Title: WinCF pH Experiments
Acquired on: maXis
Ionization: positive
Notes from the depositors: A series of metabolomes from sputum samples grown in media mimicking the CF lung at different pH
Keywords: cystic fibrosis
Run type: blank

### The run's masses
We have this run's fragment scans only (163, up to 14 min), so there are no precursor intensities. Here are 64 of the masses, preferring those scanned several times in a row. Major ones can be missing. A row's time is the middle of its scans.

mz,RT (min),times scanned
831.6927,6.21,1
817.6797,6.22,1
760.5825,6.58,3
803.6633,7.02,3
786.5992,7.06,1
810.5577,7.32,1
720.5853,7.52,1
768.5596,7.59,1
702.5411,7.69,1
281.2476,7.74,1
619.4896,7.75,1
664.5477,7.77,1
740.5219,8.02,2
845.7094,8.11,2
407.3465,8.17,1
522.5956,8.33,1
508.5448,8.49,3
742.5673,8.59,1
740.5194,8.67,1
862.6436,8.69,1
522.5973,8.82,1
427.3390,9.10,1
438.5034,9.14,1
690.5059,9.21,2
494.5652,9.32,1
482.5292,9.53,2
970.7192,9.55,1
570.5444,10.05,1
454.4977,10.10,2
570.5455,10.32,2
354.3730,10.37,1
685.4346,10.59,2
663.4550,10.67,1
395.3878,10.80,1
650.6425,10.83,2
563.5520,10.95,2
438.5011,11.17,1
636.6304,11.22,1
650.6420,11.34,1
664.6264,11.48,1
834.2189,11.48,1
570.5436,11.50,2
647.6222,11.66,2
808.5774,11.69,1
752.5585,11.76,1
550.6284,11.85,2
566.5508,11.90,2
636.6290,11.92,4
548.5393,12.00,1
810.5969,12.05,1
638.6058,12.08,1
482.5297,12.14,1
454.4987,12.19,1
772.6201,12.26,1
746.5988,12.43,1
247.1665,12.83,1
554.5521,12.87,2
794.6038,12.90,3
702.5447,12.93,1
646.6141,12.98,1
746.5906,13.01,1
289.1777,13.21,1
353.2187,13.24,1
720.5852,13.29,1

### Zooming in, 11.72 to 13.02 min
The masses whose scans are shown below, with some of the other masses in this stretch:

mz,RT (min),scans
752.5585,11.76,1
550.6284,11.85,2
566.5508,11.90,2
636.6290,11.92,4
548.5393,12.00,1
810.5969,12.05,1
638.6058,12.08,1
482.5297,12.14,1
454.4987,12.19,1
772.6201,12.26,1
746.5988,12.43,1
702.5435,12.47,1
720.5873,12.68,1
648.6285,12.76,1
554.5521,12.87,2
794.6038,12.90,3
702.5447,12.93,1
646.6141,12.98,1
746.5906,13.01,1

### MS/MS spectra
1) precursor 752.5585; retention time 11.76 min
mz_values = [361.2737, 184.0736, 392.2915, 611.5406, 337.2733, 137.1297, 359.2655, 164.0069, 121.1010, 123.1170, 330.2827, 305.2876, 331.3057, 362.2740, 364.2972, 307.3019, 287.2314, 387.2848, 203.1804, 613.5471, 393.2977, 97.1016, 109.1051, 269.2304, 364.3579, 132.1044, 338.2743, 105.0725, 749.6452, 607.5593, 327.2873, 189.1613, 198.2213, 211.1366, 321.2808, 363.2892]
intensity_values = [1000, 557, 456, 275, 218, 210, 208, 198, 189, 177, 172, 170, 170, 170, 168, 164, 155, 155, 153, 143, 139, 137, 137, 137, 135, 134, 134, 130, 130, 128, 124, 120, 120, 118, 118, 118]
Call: The ion is C43H79NO7P+.
Peak assignments:
611.5406: C41H71O3+
392.2915: C20H43NO4P+
364.3579: C24H46NO+
363.2892: C23H39O3+
361.2737: C23H37O3+
337.2733: C21H37O3+
327.2873: C20H39O3+
211.1366: C15H17N+•
203.1804: C15H23+
198.2213: C13H28N+
123.1170: C9H15+
121.1010: C9H13+
97.1016: C7H13+

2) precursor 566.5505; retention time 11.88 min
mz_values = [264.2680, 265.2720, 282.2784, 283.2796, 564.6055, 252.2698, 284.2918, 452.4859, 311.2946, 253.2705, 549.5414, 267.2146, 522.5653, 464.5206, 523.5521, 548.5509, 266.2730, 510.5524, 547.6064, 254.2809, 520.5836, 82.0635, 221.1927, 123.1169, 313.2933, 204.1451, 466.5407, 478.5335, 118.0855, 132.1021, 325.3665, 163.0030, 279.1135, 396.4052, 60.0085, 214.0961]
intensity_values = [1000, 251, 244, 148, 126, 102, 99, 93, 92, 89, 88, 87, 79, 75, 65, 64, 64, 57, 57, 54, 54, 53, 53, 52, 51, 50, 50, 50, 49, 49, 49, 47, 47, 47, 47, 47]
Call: The fragments point to ceramide: Cer 18:1;O2/18:0, C36H71NO3, [M+H]+. Double-bond positions are not determined.
Peak assignments:
478.5335: C33H68N+ (C3H4O3 lost)
464.5206: C32H66N+
311.2946: C20H39O2+
282.2784: C18H36NO+
264.2680: C18H34N+
252.2698: C17H34N+
132.1021: C6H14NO2+
123.1169: C9H15+
118.0855: C5H12NO2+
60.0085: CH2NO2+

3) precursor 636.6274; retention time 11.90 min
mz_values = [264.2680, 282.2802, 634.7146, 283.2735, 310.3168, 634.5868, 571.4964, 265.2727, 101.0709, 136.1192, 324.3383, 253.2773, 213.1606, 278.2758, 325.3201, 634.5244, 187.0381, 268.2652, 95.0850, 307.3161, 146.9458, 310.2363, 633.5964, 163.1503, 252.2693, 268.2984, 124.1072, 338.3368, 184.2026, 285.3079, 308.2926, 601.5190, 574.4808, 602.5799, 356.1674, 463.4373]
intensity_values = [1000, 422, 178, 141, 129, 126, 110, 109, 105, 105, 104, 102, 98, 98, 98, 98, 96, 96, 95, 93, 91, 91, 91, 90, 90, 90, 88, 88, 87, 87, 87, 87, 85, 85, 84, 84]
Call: ceramide; Cer 18:1;O2/23:0; C41H81NO3; [M+H]+.
Peak assignments:
308.2926: C20H38NO+
282.2802: C18H36NO+
268.2984: C18H38N+
264.2680: C18H34N+
252.2693: C17H34N+
95.0850: C7H11+

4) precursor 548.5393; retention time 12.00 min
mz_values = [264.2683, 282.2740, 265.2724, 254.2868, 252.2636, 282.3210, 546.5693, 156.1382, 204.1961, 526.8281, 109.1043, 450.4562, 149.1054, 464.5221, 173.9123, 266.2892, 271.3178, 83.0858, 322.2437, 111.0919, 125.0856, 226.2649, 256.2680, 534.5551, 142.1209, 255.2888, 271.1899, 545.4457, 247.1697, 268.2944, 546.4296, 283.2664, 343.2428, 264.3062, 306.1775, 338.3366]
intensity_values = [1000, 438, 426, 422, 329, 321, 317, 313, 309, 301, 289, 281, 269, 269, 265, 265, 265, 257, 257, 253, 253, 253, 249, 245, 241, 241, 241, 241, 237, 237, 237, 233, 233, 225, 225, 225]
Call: Level 3: Cer 18:1;O2/18:0 | C36H71NO3 | [M+H-H2O]+.
Peak assignments:
264.2683: C18H34N+
204.1961: C11H26NO2+
156.1382: C9H18NO+
83.0858: C6H11+

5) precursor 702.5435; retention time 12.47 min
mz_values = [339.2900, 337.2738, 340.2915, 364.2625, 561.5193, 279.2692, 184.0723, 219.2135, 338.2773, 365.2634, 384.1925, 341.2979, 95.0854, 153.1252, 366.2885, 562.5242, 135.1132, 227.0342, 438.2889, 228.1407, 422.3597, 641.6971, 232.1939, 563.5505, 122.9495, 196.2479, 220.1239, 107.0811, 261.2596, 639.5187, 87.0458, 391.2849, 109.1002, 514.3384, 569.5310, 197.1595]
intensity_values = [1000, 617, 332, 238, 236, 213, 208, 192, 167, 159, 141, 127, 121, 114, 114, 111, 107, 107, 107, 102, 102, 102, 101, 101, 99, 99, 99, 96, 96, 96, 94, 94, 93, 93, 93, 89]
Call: The ion is C39H77NO7P+.
Peak assignments:
422.3597: C26H48NO3+
384.1925: C19H31NO5P+
339.2900: C21H39O3+
337.2738: C21H37O3+
279.2692: C19H35O+
109.1002: C8H13+
95.0854: C7H11+

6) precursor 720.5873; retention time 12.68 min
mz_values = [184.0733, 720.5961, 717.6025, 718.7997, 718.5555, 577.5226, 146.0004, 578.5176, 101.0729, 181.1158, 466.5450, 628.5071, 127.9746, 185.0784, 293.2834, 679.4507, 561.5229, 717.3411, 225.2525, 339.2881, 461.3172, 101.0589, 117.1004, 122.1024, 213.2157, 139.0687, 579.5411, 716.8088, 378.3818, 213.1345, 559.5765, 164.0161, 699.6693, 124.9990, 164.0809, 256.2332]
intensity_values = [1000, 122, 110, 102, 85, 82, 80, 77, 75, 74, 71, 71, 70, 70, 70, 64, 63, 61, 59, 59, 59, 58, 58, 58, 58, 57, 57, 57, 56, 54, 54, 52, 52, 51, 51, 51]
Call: ether phosphatidylcholine; PC O-32:0; C40H82NO7P; [M+H]+.
Peak assignments:
720.5961: C40H83NO7P+ (precursor)
561.5229: C37H69O3+
339.2881: C21H39O3+
293.2834: C20H37O+
146.0004: C4H5NO3P+
124.9990: C2H6O4P+
101.0589: C5H9O2+

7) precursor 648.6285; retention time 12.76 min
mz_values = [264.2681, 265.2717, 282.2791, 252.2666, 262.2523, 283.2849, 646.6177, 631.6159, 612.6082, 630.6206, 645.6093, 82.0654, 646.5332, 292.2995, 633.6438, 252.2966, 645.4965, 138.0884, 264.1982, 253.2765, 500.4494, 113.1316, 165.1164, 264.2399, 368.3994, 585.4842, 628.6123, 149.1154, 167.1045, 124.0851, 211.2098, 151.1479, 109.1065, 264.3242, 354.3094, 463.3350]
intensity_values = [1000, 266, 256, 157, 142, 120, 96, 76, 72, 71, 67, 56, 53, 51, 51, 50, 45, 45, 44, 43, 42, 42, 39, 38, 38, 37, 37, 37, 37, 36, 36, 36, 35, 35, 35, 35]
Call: The fragments point to ceramide: Cer 18:1;O2/24:1, C42H81NO3, [M+H]+. Double-bond positions are not determined.
Peak assignments:
630.6206: C42H80NO2+ (H2O lost)
612.6082: C42H78NO+ (2 H2O lost)
292.2995: C20H38N+
282.2791: C18H36NO+
264.2681: C18H34N+
262.2523: C18H32N+
252.2666: C17H34N+
113.1316: C8H17+
82.0654: C5H8N+

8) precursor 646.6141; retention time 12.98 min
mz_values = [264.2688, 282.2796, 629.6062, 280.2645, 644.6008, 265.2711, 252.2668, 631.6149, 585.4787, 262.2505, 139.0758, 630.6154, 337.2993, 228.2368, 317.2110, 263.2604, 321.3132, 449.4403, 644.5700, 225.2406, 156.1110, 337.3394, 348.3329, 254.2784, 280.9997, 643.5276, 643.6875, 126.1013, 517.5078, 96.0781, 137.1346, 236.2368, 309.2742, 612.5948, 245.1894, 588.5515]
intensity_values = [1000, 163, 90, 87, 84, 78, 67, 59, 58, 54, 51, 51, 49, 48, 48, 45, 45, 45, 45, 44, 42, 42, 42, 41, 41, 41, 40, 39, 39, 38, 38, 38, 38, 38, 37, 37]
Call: Fragments are those of a ceramide. Mass fits Cer 18:1;O2/24:2, C42H79NO3, as [M+H]+. Double-bond positions are not determined.
Peak assignments:
321.3132: C22H41O+
282.2796: C18H36NO+
280.2645: C18H34NO+
264.2688: C18H34N+
252.2668: C17H34N+
139.0758: C8H11O2+

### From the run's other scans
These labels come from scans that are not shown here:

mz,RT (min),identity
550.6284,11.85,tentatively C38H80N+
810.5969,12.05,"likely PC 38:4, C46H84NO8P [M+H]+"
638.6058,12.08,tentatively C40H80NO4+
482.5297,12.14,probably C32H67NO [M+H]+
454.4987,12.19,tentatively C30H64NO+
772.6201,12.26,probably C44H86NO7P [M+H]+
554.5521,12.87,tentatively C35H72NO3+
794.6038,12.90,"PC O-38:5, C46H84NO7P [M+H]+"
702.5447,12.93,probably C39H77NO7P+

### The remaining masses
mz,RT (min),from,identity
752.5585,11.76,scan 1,C43H79NO7P+
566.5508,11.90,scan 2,"Cer 18:1;O2/18:0, C36H71NO3 [M+H]+"
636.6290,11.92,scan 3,"Cer 18:1;O2/23:0, C41H81NO3 [M+H]+"
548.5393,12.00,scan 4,"Cer 18:1;O2/18:0, C36H71NO3 [M+H-H2O]+"
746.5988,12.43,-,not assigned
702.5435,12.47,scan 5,C39H77NO7P+
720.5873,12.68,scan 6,"PC O-32:0, C40H82NO7P [M+H]+"
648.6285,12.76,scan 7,"Cer 18:1;O2/24:1, C42H81NO3 [M+H]+"
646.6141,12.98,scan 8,"Cer 18:1;O2/24:2, C42H79NO3 [M+H]+"
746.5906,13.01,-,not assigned